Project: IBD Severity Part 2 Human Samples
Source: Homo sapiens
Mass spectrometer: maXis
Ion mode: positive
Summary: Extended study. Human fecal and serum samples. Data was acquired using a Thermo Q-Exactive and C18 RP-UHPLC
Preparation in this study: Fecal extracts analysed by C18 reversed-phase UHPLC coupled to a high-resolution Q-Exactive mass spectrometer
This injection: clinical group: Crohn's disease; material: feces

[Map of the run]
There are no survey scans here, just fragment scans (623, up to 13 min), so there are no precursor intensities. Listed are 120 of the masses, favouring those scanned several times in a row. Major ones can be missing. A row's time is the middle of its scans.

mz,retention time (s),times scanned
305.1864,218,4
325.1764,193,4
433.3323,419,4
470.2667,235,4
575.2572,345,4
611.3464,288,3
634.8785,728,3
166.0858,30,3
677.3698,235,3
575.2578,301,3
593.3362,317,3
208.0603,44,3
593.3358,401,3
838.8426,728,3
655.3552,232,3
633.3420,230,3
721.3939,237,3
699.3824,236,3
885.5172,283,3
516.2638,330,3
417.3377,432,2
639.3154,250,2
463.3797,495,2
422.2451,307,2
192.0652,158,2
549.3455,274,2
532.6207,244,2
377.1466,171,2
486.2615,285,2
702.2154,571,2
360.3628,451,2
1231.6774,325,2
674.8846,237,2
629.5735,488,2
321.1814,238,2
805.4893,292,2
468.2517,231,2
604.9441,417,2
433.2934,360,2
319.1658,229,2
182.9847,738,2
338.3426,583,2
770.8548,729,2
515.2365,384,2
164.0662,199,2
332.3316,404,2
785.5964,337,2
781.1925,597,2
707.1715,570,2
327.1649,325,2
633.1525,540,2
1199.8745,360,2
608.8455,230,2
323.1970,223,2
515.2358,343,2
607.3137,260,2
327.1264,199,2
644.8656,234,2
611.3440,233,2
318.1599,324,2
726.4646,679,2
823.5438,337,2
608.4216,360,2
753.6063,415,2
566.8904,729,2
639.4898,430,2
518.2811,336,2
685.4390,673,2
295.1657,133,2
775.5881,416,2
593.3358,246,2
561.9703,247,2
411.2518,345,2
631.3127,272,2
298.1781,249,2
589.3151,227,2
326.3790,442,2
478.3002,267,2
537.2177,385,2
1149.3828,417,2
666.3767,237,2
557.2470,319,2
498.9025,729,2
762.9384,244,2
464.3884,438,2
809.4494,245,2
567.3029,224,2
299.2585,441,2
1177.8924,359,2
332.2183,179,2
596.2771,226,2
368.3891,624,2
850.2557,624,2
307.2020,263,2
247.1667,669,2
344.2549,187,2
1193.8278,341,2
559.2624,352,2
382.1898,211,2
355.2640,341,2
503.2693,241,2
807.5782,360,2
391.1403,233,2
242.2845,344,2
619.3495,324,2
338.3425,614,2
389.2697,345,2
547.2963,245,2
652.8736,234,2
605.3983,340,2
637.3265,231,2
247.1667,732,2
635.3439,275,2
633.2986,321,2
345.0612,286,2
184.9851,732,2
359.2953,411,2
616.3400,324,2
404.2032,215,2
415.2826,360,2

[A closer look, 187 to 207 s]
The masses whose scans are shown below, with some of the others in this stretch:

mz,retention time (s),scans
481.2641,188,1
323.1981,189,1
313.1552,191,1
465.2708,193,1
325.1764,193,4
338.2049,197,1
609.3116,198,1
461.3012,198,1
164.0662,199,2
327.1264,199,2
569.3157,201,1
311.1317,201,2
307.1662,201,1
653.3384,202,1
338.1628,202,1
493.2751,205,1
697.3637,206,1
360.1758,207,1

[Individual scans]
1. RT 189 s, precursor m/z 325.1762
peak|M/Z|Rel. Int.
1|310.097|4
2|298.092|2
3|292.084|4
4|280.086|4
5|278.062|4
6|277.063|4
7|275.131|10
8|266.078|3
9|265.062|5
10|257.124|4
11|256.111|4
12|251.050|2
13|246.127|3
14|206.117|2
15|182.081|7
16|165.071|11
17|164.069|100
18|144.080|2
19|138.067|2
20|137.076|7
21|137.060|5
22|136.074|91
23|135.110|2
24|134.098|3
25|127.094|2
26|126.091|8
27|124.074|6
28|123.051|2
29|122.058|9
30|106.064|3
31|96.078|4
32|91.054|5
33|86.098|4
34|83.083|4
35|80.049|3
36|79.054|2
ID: Ion formula probably C16H25N2O5+. This spectrum alone may not be enough to confirm it.
Peaks:
  182.081 C9H12NO3+ (C7H13NO2 lost)
  164.069 C9H10NO2+ (C7H15NO3 lost)
  136.074 C8H10NO+ (C8H15NO4 lost)
  126.091 C7H12NO+ (C9H13NO4 lost)
  124.074 C7H10NO+
  122.058 C7H8NO+
  91.054 C7H7+

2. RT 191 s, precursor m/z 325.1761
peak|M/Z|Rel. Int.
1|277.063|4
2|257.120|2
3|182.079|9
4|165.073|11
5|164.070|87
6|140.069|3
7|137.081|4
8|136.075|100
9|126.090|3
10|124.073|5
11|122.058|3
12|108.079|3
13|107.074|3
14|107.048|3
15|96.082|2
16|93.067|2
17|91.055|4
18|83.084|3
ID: Ion formula probably C16H25N2O5+. This spectrum alone may not be enough to confirm it.
Peaks:
  182.079 C9H12NO3+ (C7H13NO2 lost)
  164.070 C9H10NO2+ (C7H15NO3 lost)
  136.075 C8H10NO+ (C8H15NO4 lost)

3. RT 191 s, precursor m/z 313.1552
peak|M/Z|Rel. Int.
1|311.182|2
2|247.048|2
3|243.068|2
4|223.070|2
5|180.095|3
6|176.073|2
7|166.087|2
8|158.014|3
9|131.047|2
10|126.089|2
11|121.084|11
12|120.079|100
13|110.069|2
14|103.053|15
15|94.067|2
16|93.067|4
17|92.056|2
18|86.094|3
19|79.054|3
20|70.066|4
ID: Likely Phe-Phe, NC(Cc1ccccc1)C(=O)NC(Cc1ccccc1)C(=O)O or a close isomer (C18H20N2O3, [M+H]+). Likely class: Carboxylic acids and derivatives. This scan alone may not settle the call.
Peaks:
  120.079 C8H10N+ (C10H11NO3 lost)
  103.053 C8H7+

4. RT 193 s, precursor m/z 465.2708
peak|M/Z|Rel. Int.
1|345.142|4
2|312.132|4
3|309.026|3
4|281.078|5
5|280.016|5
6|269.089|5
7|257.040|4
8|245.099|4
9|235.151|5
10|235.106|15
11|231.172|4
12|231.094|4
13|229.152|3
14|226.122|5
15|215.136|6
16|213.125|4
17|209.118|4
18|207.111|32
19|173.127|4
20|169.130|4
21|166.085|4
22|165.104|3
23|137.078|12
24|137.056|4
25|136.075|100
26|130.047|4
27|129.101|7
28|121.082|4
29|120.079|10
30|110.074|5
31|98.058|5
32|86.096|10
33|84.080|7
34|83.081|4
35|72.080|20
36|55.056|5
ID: Ion formula probably C23H37N4O6+.
Peaks:
  235.151 C11H23O5+
  235.106 C12H15N2O3+
  231.094 C9H15N2O5+
  226.122 C15H16NO+
  215.136 C10H19N2O3+
  213.125 C15H17O+
  207.111 C11H15N2O2+
  137.056 C3H9N2O4+
  136.075 C8H10NO+
  129.101 C6H13N2O+
  120.079 C8H10N+
  86.096 C5H12N+
  84.080 C5H10N+
  72.080 C4H10N+

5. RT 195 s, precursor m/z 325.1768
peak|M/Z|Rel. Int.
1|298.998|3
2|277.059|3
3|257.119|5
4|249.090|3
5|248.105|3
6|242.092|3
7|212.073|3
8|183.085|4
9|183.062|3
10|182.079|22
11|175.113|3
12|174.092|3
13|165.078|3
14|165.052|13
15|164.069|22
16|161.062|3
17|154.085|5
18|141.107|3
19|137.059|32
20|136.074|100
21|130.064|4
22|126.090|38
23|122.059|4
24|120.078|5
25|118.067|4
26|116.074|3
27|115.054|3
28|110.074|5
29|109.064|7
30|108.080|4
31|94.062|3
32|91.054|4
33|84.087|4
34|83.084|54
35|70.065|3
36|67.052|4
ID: Ion formula probably C16H25N2O5+. This spectrum alone may not be enough to confirm it.
Peaks:
  182.079 C9H12NO3+ (C7H13NO2 lost)
  165.052 C9H9O3+ (C7H16N2O2 lost)
  164.069 C9H10NO2+ (C7H15NO3 lost)
  154.085 C8H12NO2+ (C8H13NO3 lost)
  137.059 C8H9O2+ (C8H16N2O3 lost)
  136.074 C8H10NO+ (C8H15NO4 lost)
  130.064 C9H8N+ (C7H17NO5 lost)
  126.090 C7H12NO+ (C9H13NO4 lost)
  122.059 C7H8NO+
  109.064 C7H9O+
  108.080 C7H10N+
  83.084 C6H11+

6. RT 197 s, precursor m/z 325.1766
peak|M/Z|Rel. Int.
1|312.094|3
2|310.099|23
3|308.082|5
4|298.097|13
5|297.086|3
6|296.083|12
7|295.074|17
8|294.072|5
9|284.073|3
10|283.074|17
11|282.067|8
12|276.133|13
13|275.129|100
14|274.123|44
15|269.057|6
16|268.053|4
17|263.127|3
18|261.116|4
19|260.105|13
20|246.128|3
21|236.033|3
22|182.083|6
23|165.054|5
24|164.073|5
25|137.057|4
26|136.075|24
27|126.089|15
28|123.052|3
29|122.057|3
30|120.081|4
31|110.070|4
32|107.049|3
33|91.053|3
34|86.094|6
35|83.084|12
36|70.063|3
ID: Ion formula probably C16H25N2O5+. This spectrum alone may not be enough to confirm it.

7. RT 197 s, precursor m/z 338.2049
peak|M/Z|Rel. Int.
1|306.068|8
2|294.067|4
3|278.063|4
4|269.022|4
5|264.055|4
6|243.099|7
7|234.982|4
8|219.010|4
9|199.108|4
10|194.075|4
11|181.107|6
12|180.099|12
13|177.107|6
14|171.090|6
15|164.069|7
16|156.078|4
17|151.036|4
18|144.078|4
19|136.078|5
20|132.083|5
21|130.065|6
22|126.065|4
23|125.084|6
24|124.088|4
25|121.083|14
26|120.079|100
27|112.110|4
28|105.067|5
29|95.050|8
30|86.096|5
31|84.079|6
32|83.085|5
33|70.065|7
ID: By mass alone: 130.065 C9H8N+, 86.096 C5H12N+, 70.065 C4H8N+. No confident formula. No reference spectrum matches.

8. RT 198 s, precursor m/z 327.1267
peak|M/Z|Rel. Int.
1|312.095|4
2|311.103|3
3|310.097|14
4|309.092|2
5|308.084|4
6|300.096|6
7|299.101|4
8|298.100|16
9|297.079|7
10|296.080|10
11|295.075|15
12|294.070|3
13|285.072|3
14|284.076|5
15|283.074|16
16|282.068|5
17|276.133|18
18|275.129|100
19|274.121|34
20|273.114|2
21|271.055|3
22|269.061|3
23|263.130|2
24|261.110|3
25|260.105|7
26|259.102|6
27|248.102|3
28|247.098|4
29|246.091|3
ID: Ion C19H20ClN2O+, likely [M+H]+ of C19H19ClN2O; structure open.

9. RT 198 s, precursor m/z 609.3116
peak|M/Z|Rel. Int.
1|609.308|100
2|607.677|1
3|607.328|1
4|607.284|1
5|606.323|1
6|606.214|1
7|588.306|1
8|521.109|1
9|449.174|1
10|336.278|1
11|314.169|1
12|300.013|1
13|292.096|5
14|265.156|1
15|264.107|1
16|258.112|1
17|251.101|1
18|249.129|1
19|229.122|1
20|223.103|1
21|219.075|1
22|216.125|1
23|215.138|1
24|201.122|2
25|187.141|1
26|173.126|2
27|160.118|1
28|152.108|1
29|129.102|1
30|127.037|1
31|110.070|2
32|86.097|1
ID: By mass alone: 129.102 C6H13N2O+, 86.097 C5H12N+. Possible markers: 86.097 (leucine or isoleucine immonium). No confident formula. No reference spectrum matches.

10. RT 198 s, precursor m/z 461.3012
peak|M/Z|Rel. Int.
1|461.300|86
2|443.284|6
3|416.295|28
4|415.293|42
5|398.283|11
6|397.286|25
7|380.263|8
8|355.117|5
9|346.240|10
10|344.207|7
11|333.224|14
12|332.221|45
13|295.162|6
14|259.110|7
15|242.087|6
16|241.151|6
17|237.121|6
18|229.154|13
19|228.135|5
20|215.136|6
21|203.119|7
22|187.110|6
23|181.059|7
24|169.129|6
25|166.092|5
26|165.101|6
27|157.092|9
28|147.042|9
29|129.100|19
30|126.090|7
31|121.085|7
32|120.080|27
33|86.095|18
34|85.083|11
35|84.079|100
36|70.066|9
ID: Precursor loses CH2O2 to 415.293. By mass alone: 120.080 C8H10N+, 86.095 C5H12N+, 84.079 C5H10N+. Possible markers: 120.080 (phenylalanine immonium), 86.095 (leucine or isoleucine immonium), 84.079 (lysine or pipecolate immonium). No confident formula. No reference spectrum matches.

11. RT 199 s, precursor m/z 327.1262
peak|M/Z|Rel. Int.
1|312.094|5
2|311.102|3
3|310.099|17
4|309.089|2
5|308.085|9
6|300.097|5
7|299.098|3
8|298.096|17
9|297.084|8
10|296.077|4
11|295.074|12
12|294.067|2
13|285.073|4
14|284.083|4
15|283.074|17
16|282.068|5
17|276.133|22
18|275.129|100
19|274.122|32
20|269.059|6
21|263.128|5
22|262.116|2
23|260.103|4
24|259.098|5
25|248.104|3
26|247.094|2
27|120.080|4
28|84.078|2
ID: Ion C19H20ClN2O+, likely [M+H]+ of C19H19ClN2O; structure open.

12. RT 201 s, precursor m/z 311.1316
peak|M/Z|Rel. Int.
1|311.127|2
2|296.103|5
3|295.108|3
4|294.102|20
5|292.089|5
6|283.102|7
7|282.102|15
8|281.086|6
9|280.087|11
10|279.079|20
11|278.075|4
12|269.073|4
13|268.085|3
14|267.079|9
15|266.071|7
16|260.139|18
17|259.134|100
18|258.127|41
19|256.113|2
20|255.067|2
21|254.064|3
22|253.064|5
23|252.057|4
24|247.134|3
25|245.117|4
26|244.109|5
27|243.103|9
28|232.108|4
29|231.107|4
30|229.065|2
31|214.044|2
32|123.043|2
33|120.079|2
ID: [M+H]+ of C19H19ClN2, probably Desloratadine, Clc1ccc2c(c1)CCc1cccnc1C2=C1CCNCC1. Likely class: Benzazepines.
Peaks:
  311.127 C19H20ClN2+ (precursor)
  294.102 C19H17ClN+ (NH3 lost)
  282.102 C18H17ClN+ (CH3N lost)
  280.087 C18H15ClN+ (CH5N lost)
  266.071 C17H13ClN+ (C2H7N lost)
Possible structures for C19H19ClN2 [M+H]+ (probability):
  Desloratadine, Clc1ccc2c(c1)CCc1cccnc1C2=C1CCNCC1 0.82
  Clc1ccc2c(c1)CCc1ccncc1C2=C1CCNCC1 0.04
  something else 0.14

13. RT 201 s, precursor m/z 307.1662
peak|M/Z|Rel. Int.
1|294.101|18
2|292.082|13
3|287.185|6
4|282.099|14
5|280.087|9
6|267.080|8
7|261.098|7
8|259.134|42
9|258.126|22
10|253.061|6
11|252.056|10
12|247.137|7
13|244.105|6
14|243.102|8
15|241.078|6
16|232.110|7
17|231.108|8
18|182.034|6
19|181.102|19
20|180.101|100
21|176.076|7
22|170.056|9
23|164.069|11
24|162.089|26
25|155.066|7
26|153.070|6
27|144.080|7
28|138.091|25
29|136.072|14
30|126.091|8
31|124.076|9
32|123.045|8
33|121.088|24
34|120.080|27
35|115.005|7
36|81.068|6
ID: Ion formula probably C16H23N2O4+.
Peaks:
  180.101 C10H14NO2+ (C6H9NO2 lost)
  164.069 C9H10NO2+ (C7H13NO2 lost)
  162.089 C10H12NO+ (C6H11NO3 lost)
  144.080 C10H10N+ (C6H13NO4 lost)
  138.091 C8H12NO+ (C8H11NO3 lost)
  126.091 C7H12NO+ (C9H11NO3 lost)
  120.080 C8H10N+ (C8H13NO4 lost)
  81.068 C6H9+
Possible structures for C16H22N2O4 [M+H]+ (probability):
  COC(=O)C(Cc1ccccc1)NC(=O)NCC1CCCO1 0.16
  something else 0.84

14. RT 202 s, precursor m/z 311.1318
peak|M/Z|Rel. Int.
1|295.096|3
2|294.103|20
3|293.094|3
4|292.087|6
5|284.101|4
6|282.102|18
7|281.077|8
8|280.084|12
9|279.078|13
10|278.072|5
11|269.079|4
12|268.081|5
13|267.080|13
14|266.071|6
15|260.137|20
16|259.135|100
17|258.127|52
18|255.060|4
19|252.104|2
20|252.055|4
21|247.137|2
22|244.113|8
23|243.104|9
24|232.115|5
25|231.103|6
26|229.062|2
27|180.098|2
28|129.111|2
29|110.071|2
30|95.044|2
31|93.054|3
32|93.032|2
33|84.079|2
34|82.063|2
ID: [M+H]+ of C19H19ClN2, probably Desloratadine, Clc1ccc2c(c1)CCc1cccnc1C2=C1CCNCC1. Likely class: Benzazepines.
Peaks:
  294.103 C19H17ClN+ (NH3 lost)
  282.102 C18H17ClN+ (CH3N lost)
  266.071 C17H13ClN+ (C2H7N lost)
Possible structures for C19H19ClN2 [M+H]+ (probability):
  Desloratadine, Clc1ccc2c(c1)CCc1cccnc1C2=C1CCNCC1 0.81
  Clc1ccc2c(c1)CCc1ccncc1C2=C1CCNCC1 0.04
  something else 0.15

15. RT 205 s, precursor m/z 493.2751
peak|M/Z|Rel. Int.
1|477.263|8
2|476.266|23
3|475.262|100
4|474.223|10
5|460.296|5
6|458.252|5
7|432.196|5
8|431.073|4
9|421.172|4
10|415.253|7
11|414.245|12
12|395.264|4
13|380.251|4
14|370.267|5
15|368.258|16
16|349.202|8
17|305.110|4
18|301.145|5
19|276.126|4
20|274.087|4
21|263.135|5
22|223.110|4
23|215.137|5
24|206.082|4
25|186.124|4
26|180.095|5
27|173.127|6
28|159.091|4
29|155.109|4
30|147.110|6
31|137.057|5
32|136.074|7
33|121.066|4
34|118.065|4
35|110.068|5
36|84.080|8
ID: Precursor loses H2O to 475.262. By mass alone: 84.080 C5H10N+. No confident formula. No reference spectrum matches.

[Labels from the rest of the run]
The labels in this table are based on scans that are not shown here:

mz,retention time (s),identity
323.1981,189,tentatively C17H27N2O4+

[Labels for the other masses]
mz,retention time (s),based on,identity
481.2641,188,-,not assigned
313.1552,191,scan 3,"likely Phe-Phe or an isomer, C18H20N2O3 [M+H]+"
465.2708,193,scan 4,tentatively C23H37N4O6+
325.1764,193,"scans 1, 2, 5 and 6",tentatively C16H25N2O5+
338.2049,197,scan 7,not assigned
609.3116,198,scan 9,not assigned
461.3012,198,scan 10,not assigned
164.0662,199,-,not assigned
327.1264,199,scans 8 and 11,probably C19H19ClN2O [M+H]+
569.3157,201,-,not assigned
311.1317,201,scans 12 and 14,"likely Desloratadine, C19H19ClN2 [M+H]+"
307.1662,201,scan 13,tentatively C16H23N2O4+
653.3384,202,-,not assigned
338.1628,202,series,"probably a PEG-type polymer or detergent, in a series 44.026 Da apart in neutral mass"
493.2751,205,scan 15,not assigned
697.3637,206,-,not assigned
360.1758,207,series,"probably a PEG-type polymer or detergent, in a series 44.026 Da apart in neutral mass"